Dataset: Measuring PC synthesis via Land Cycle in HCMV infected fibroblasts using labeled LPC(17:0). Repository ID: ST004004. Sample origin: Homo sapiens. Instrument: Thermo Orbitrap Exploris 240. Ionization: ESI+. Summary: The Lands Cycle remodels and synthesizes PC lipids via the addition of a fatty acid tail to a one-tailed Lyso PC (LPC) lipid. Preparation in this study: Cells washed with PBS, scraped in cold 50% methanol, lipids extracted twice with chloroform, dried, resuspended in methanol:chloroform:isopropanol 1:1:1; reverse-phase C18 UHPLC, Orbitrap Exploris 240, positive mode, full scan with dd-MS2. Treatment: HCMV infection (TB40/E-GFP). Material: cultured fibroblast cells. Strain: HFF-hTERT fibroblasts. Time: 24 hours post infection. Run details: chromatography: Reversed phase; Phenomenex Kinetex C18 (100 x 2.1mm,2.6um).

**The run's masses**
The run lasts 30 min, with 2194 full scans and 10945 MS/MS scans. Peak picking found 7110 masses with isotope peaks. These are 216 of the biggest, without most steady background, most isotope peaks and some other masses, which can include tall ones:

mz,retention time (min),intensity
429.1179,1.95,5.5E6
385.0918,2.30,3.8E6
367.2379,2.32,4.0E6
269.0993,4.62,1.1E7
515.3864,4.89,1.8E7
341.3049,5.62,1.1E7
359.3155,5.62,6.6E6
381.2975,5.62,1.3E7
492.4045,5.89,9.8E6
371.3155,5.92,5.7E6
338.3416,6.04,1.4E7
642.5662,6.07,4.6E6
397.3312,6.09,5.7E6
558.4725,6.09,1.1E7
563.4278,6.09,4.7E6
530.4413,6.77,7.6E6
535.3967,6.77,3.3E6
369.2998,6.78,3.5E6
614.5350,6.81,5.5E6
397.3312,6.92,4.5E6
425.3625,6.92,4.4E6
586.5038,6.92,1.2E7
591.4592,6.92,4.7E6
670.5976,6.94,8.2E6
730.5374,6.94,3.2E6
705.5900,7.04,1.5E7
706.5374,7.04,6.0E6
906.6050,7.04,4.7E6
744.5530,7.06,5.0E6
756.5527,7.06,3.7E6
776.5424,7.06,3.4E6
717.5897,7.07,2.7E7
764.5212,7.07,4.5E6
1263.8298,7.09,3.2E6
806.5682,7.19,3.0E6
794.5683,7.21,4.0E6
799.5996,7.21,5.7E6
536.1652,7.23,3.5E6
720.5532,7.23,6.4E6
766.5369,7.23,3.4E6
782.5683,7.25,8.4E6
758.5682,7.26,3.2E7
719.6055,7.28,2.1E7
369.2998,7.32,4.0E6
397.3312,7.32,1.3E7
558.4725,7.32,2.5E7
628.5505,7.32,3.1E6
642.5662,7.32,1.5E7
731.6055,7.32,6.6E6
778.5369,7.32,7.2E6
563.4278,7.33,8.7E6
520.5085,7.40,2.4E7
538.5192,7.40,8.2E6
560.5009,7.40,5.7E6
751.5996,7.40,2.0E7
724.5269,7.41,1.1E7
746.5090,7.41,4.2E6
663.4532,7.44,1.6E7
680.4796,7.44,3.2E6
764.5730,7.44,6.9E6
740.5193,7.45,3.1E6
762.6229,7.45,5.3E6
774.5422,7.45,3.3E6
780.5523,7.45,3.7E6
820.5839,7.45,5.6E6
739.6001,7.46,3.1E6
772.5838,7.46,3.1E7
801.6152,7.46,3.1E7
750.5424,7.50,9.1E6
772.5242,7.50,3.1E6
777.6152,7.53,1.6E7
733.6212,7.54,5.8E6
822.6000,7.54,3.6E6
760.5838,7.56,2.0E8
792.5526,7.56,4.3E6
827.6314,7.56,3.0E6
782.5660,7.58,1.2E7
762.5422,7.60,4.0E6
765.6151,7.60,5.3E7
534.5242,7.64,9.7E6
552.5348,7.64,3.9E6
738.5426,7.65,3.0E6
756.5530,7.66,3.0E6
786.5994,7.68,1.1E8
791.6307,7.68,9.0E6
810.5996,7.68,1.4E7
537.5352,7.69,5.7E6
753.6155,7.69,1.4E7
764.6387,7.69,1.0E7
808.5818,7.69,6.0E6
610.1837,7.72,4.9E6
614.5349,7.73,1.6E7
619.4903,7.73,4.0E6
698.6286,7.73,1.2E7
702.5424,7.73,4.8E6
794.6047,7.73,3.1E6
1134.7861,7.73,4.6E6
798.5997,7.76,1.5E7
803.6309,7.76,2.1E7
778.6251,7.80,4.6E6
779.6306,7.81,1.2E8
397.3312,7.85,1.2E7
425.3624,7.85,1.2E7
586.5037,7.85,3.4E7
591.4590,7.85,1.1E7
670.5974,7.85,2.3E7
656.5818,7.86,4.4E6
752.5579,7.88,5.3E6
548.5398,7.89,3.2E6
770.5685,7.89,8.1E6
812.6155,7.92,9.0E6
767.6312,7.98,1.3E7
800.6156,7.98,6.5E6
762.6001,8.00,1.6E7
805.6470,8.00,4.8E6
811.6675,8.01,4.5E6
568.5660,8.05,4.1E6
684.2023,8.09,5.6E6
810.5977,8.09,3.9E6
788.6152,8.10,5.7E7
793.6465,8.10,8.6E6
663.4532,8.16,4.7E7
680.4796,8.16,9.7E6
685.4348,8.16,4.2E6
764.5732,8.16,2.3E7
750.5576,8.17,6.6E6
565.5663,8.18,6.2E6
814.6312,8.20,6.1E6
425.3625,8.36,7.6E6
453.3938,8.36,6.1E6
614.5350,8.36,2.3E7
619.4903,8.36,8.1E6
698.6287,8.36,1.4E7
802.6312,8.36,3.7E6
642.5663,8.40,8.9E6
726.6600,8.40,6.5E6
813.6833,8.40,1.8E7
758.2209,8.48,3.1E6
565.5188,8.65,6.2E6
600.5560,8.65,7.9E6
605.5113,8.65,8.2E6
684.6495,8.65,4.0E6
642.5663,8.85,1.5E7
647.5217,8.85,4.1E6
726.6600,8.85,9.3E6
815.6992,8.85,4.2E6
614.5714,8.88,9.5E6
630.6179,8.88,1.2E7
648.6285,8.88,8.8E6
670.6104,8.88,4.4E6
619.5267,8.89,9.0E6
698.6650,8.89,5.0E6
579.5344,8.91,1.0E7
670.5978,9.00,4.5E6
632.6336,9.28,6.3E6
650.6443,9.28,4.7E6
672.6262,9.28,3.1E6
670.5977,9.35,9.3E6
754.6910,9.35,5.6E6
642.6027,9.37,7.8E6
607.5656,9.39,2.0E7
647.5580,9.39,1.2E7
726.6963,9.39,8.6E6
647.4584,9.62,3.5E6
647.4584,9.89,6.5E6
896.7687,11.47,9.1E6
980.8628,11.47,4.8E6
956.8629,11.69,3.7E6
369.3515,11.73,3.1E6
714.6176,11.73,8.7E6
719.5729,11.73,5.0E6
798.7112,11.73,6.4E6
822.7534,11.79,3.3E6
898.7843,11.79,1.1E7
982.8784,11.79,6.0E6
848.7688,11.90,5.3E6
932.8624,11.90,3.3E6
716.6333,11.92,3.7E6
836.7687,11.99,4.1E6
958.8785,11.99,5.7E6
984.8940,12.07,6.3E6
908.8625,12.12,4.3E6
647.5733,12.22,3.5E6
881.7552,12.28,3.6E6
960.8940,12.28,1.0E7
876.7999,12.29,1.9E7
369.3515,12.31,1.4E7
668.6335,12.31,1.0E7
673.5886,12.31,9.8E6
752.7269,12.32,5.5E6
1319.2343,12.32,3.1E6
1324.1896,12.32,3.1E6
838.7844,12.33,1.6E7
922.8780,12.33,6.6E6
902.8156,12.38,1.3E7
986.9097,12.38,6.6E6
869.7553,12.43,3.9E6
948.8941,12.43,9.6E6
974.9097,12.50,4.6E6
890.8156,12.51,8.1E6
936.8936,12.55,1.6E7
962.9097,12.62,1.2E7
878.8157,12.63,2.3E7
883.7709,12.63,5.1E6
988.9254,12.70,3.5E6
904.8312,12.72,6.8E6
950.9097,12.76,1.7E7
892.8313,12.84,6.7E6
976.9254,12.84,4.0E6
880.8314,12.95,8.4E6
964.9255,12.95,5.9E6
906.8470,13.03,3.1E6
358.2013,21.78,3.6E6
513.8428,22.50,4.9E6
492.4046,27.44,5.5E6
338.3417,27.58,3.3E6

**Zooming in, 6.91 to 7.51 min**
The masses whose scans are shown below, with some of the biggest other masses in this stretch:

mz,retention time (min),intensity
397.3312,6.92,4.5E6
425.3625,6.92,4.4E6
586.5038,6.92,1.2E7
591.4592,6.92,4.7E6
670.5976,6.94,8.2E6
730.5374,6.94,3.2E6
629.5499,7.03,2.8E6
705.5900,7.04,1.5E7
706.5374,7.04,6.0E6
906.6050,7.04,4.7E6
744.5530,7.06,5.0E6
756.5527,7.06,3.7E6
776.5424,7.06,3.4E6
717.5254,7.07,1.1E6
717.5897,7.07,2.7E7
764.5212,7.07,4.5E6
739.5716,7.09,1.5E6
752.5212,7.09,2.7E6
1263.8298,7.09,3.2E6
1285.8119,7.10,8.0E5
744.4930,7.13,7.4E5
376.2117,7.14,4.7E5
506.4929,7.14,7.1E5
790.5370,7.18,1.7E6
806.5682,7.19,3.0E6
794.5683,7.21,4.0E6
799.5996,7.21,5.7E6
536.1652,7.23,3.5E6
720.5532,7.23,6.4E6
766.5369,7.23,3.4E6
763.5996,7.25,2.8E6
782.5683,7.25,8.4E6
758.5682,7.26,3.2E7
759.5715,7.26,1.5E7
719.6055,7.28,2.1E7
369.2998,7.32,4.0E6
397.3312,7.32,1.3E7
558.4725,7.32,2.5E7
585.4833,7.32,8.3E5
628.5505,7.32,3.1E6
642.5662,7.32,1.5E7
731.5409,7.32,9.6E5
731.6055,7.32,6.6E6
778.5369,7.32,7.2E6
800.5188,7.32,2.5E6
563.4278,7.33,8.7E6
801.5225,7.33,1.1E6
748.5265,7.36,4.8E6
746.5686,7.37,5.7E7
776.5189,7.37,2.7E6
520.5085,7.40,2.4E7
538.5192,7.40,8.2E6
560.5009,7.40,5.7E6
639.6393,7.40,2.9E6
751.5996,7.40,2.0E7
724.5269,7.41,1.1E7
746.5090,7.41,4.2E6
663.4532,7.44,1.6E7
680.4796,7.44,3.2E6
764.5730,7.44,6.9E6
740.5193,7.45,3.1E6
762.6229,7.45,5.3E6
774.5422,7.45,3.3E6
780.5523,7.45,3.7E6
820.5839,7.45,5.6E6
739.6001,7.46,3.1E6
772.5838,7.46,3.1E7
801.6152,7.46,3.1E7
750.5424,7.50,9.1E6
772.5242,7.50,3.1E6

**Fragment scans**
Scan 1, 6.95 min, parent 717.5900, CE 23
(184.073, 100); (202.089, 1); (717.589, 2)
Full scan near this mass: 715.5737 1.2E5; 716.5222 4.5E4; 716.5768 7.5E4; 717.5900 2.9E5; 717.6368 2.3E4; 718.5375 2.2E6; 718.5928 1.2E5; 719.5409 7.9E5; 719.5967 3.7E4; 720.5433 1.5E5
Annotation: [M+H]+ of SM 35:1;O2, C40H81N2O6P.
Peaks: m/z 184.073 C5H15NO4P+; m/z 717.589 C40H82N2O6P+ precursor

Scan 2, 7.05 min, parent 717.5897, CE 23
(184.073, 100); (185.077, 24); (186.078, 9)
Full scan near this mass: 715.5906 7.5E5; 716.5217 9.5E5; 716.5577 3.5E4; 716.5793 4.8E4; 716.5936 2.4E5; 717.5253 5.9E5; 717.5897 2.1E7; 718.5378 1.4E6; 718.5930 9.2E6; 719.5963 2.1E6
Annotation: Ion C40H82N2O6P+, likely [M+H]+ of C40H81N2O6P; structure open.
Peaks: m/z 184.073 C5H15NO4P+

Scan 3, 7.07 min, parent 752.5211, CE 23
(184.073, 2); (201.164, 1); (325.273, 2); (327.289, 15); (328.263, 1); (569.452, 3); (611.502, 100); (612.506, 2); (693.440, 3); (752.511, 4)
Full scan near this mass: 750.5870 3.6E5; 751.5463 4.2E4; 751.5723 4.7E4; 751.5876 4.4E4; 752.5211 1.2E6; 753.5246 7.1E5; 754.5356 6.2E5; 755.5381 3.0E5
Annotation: Level 3: PE 37:5 | C42H74NO8P | [M+H]+.
Peaks: m/z 327.289 C20H39O3+

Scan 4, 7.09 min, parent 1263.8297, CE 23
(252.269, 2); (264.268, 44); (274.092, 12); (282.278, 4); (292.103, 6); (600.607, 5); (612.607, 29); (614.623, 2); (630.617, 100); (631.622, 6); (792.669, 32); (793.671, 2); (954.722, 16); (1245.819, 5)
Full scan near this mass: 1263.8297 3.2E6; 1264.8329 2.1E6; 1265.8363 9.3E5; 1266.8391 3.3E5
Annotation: The ion is C65H119N2O21+. Some main peaks are unassigned, so the spectrum may be mixed.

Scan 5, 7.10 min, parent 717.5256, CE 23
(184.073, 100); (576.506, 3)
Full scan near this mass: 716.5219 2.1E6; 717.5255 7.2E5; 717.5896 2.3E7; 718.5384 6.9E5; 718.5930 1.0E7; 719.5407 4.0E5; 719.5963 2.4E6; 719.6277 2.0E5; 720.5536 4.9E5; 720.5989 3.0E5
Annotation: The ion is C39H75NO8P+. What was isolated is the M+1 isotope of that ion. The spectrum may be mixed.

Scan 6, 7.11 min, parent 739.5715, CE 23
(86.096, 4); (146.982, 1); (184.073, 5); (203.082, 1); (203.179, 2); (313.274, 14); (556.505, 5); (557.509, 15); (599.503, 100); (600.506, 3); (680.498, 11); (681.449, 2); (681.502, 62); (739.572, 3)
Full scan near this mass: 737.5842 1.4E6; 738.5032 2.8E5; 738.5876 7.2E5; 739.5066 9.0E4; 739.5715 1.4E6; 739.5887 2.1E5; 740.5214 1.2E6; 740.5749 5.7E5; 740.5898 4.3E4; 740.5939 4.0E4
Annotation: Comes out with scan 1, and together they fit one molecule, C40H81N2O6P, as [M+H]+ there and [M+Na]+ here. So this ion is probably C40H81N2NaO6P+.

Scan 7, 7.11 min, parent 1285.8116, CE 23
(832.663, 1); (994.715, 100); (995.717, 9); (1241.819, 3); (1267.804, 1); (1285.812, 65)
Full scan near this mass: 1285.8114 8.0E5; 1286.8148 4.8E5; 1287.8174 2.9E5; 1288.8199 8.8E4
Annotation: Ion C65H118N2NaO21+, likely [M+Na]+ of C65H118N2O21; structure open. Class: Sphingolipids.
Chance of each structure for C65H118N2O21 [M+Na]+: GM3 d18:1/24:1, CCCCCCCCC=CCCCCCCCCCCCCCC(=O)NC(COC1OC(CO)C(OC2OC(CO)C(O)C(OC3(C(=O)O)CC(O)C(NC(C)=O)C(C(O)C(O)CO)O3)C2O)C(O)C1O)C(O)C=CCCCCCCCCCCCCC, p=0.19; CCCCCC=CC=CCCCCCCCCCCCCC(=O)NC(COC1OC(CO)C(OC2OC(CO)C(O)C(OC3(C(=O)O)CC(O)C(NC(C)=O)C(C(O)C(O)CO)O3)C2O)C(O)C1O)C(O)CCCCCCCCCCCCCCCCC, p=0.06; CCCCCCC=CCCCCCCCCCC(=O)NC(COC1OC(CO)C(OC2OC(CO)C(O)C(OC3(C(=O)O)CC(O)C(NC(C)=O)C(C(O)C(O)CO)O3)C2O)C(O)C1O)C(O)C=CCCCCCCCCCCCCCCCCCCC, p=0.05; not listed, p=0.70
Peaks: m/z 994.715 C54H101NNaO13+; m/z 1285.812 C65H118N2NaO21+ precursor

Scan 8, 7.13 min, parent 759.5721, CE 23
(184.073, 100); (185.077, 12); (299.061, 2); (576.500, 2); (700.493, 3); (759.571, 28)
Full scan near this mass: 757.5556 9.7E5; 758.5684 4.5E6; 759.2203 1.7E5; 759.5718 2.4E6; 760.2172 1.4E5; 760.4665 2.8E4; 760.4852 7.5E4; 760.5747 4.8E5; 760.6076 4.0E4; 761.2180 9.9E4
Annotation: Tentatively the lipid PC 34:2 (C42H80NO8P, [M+H]+). What was isolated is the M+1 isotope of that ion.

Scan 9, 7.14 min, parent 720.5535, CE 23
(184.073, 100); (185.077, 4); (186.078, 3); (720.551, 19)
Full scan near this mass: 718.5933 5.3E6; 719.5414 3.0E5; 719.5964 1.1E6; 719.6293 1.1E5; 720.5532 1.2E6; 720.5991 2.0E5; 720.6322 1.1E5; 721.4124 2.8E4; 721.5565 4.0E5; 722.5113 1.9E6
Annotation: [M+H]+ of PC 31:0, C39H78NO8P.
Peaks: m/z 184.073 C5H15NO4P+; m/z 720.551 C39H79NO8P+ precursor

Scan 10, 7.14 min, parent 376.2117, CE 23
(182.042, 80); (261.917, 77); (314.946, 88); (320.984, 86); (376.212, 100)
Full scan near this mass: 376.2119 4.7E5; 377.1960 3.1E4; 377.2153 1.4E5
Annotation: Ion formula probably C21H30NO5+. Some main peaks are unassigned, so the spectrum may be mixed.

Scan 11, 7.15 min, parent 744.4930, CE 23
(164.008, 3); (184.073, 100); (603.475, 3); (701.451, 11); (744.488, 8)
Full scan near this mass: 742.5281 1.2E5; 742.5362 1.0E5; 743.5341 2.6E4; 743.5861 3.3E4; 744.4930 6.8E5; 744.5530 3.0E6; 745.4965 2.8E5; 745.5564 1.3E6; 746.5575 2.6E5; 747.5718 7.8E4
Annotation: Ion formula probably C41H72NNaO7P+. The spectrum may be mixed.
Peaks: m/z 701.451 C39H67NaO7P+; m/z 744.488 C41H72NNaO7P+ precursor

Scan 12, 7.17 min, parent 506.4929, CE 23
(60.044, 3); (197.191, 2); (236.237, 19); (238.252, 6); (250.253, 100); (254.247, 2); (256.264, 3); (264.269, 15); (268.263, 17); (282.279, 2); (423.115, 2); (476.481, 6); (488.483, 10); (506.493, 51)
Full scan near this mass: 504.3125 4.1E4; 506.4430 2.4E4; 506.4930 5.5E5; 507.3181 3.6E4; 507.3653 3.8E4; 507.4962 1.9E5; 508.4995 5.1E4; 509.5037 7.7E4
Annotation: The ion is C33H64NO2+.
Peaks: m/z 236.237 C16H30N+; m/z 238.252 C16H32N+; m/z 250.253 C17H32N+; m/z 264.269 C18H34N+; m/z 268.263 C17H34NO+; m/z 476.481 C32H62NO+; m/z 488.483 C33H62NO+; m/z 506.493 C33H64NO2+ precursor

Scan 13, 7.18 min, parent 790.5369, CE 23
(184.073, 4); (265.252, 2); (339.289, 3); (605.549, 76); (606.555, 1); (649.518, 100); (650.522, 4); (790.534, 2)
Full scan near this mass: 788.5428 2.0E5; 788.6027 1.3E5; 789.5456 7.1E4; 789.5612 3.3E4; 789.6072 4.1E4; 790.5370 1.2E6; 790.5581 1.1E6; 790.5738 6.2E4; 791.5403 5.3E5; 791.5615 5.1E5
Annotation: Fragments are those of a phosphatidylethanolamine. Mass fits PE 40:7, C45H76NO8P, as [M+H]+.
Peaks: m/z 605.549 C39H73O4+; m/z 649.518 C43H69O4+; m/z 790.534 C45H77NO8P+ precursor

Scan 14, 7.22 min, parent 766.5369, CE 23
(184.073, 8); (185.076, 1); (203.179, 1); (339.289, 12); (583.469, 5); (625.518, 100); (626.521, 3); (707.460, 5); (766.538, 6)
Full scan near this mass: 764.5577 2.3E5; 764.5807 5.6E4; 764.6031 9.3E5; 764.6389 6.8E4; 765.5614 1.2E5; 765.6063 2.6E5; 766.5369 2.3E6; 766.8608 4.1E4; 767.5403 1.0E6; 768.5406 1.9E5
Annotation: The ion is C43H77NO8P+.
Peaks: m/z 184.073 C5H15NO4P+; m/z 339.289 C21H39O3+; m/z 583.469 C31H68O7P+; m/z 625.518 C41H69O4+; m/z 766.538 C43H77NO8P+ precursor

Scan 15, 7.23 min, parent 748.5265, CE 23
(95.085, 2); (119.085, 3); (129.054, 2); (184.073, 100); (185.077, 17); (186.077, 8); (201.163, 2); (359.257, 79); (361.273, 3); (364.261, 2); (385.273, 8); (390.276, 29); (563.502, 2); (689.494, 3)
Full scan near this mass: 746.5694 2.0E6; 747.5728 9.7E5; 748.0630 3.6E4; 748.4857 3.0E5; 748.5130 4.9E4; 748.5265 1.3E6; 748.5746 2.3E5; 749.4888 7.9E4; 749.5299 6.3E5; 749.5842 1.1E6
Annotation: The ion is C43H75NO7P+.
Peaks: m/z 184.073 C5H15NO4P+; m/z 359.257 C23H35O3+; m/z 385.273 C25H37O3+; m/z 390.276 C20H41NO4P+

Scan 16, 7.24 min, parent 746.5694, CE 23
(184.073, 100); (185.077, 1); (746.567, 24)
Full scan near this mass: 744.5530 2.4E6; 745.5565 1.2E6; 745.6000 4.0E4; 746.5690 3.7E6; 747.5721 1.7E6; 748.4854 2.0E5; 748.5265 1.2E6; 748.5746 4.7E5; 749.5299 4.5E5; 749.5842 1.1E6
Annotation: [M+H]+ of PC 33:1, C41H80NO8P.
Peaks: m/z 184.073 C5H15NO4P+; m/z 746.567 C41H81NO8P+ precursor

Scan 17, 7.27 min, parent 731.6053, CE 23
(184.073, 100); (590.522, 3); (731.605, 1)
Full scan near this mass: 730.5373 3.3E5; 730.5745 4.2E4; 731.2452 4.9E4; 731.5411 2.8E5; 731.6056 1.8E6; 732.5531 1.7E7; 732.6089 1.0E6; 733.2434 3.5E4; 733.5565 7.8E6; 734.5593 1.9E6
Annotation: The ion is C41H84N2O6P+.
Peaks: m/z 184.073 C5H15NO4P+; m/z 731.605 C41H84N2O6P+ precursor

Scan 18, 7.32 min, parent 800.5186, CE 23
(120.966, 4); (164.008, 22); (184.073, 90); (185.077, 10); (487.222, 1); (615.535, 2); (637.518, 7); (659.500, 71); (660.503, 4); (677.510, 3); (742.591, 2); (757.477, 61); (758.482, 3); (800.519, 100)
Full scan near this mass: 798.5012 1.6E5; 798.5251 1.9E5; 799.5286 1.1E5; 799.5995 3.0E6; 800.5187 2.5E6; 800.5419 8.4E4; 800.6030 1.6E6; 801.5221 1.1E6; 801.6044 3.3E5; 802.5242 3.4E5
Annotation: The ion is C44H76NNaO8P+. Class: Glycerophospholipids.
Peaks: m/z 164.008 C2H8NNaO4P+; m/z 659.500 C42H68NaO4+; m/z 757.477 C42H71NaO8P+; m/z 800.519 C44H76NNaO8P+ precursor

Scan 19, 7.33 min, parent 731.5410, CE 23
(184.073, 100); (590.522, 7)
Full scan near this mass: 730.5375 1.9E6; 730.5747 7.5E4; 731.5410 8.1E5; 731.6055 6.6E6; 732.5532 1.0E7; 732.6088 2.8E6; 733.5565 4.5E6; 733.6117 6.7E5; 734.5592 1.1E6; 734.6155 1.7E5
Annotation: The ion is C40H77NO8P+. Class: Glycerophospholipids. What was isolated is the M+1 isotope of that ion. The spectrum may be mixed.

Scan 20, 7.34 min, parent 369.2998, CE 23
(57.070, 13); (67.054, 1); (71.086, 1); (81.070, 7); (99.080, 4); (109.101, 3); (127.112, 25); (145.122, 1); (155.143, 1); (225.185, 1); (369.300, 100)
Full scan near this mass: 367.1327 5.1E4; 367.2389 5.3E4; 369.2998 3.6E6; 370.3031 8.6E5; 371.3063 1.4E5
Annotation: Ion formula probably C22H41O4+.
Peaks: m/z 57.070 C4H9+; m/z 71.086 C5H11+; m/z 81.070 C6H9+; m/z 99.080 C6H11O+; m/z 109.101 C8H13+; m/z 127.112 C8H15O+; m/z 155.143 C10H19O+; m/z 225.185 C14H25O2+; m/z 369.300 C22H41O4+ precursor

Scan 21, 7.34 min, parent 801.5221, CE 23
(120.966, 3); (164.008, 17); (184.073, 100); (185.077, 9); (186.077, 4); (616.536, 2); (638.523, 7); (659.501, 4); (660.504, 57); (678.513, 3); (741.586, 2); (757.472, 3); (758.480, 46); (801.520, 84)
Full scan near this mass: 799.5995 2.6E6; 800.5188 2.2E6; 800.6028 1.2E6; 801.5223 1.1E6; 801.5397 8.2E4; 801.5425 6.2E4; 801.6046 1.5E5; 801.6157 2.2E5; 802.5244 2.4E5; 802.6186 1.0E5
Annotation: The ion is C44H76NNaO8P+. What was isolated is the M+1 isotope of that ion.

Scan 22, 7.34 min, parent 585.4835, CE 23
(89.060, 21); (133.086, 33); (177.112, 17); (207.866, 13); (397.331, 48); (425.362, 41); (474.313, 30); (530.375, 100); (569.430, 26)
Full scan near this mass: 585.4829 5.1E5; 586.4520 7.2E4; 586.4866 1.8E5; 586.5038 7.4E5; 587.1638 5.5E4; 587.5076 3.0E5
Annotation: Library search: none. No confident formula.

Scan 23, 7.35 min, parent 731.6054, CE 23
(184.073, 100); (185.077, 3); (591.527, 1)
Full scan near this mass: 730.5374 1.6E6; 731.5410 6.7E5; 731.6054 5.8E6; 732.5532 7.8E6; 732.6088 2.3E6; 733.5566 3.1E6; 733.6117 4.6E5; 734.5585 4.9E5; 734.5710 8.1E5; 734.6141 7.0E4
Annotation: The ion is C41H84N2O6P+.
Peaks: m/z 184.073 C5H15NO4P+

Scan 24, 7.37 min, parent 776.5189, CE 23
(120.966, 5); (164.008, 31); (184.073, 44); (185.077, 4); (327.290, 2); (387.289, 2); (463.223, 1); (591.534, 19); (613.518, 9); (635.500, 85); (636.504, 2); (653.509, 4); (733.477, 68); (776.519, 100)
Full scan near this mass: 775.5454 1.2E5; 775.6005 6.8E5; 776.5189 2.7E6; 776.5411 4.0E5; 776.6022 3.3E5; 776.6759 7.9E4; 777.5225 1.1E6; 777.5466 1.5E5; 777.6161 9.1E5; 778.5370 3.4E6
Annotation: Ion formula probably C42H76NNaO8P+. Class: Glycerophospholipids.
Peaks: m/z 164.008 C2H8NNaO4P+; m/z 635.500 C40H68NaO4+; m/z 733.477 C40H71NaO8P+; m/z 776.519 C42H76NNaO8P+ precursor

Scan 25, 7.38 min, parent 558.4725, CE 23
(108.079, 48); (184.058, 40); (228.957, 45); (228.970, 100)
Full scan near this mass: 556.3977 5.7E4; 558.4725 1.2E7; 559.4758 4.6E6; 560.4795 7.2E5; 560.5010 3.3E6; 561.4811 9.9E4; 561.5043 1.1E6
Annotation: Ion formula probably C32H64NO6+. A better scan would help confirm this. Some main peaks are unassigned, so the spectrum may be mixed.

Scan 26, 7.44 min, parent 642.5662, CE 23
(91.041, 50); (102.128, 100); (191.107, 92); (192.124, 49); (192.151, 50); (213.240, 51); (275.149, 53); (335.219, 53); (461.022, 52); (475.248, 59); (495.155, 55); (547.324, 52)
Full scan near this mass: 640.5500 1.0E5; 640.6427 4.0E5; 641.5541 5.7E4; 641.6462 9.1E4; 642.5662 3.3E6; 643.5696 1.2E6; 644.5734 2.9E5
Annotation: The ion is C38H76NO6+. A better scan would help confirm this.

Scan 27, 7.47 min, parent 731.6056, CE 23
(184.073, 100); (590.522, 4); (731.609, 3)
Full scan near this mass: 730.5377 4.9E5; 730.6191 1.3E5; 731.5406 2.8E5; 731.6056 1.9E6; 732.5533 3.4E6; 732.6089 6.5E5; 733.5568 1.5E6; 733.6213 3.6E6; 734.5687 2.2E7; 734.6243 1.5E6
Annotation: The ion is C41H84N2O6P+.
Peaks: m/z 184.073 C5H15NO4P+; m/z 731.609 C41H84N2O6P+ precursor

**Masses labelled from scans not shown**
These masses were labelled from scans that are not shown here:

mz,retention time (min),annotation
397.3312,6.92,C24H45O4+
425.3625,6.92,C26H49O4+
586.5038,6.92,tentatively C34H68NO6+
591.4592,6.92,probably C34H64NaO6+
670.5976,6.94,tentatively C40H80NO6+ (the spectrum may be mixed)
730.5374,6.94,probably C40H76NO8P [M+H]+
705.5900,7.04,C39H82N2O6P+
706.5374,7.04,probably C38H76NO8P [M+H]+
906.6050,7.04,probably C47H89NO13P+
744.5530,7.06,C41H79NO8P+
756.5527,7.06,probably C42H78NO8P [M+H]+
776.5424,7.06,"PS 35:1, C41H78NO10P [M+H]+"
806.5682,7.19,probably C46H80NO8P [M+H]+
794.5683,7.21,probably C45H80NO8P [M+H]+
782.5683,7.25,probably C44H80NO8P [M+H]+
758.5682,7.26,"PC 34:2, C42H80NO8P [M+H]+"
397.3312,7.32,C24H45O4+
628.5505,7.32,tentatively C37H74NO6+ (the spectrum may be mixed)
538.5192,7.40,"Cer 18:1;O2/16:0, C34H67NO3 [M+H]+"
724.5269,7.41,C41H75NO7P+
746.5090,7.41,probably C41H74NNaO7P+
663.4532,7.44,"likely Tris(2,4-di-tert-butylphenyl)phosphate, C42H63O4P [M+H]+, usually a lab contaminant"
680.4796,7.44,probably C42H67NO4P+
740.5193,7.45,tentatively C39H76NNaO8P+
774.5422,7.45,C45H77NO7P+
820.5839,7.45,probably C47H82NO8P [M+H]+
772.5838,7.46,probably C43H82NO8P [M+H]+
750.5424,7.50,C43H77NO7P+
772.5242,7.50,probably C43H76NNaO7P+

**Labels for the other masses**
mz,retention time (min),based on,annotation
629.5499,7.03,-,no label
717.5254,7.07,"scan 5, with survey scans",probably an isotope peak of 716.5217
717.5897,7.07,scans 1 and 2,"SM 35:1;O2, C40H81N2O6P [M+H]+"
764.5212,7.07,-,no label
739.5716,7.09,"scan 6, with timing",probably [M+Na]+ of the molecule that gives 717.5897 (SM 35:1;O2)
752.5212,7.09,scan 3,"PE 37:5, C42H74NO8P [M+H]+"
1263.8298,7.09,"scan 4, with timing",probably [M+H]+ of the molecule that gives 1285.8119 (C65H118N2O21)
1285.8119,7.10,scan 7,probably C65H118N2O21 [M+Na]+
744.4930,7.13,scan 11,tentatively C41H72NNaO7P+ (the spectrum may be mixed)
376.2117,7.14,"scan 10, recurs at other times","tentatively C21H30NO5+ (the spectrum may be mixed) (perhaps background, or a peak's tail)"
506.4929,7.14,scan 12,C33H64NO2+
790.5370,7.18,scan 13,"PE 40:7, C45H76NO8P [M+H]+"
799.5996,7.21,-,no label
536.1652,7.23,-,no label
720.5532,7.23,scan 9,"PC 31:0, C39H78NO8P [M+H]+"
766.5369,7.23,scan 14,C43H77NO8P+
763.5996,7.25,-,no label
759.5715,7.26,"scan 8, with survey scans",probably an isotope peak of 758.5682
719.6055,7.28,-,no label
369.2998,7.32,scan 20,tentatively C22H41O4+
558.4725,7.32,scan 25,tentatively C32H64NO6+ (the spectrum may be mixed)
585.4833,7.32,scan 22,no label
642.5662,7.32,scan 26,probably C38H76NO6+
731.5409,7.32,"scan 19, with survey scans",probably an isotope peak of 730.5374
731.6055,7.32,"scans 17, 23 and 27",C41H84N2O6P+
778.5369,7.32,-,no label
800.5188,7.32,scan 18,C44H76NNaO8P+
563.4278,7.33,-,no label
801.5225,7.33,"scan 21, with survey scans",probably an isotope peak of 800.5188
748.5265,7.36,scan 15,C43H75NO7P+
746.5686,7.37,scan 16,"PC 33:1, C41H80NO8P [M+H]+"
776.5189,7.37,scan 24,tentatively C42H76NNaO8P+
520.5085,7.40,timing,probably [M+H-H2O]+ of the molecule that gives 538.5192 (Cer 18:1;O2/16:0)
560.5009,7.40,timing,probably [M+Na]+ of the molecule that gives 538.5192 (Cer 18:1;O2/16:0)
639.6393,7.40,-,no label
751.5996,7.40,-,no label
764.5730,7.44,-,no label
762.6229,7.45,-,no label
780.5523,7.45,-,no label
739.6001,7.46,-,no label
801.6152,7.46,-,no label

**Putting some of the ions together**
- At 7.07 min, 2 masses probably come from one molecule, SM 35:1;O2 (C40H81N2O6P): 717.5897 [M+H]+ and 739.5716 [M+Na]+.
- At 7.10 min, 2 masses probably come from one molecule, C65H118N2O21: 1285.8119 [M+Na]+ and 1263.8298 [M+H]+.
- At 7.40 min, 3 masses probably come from one molecule, Cer 18:1;O2/16:0 (C34H67NO3): 538.5192 [M+H]+, 560.5009 [M+Na]+ and 520.5085 [M+H-H2O]+.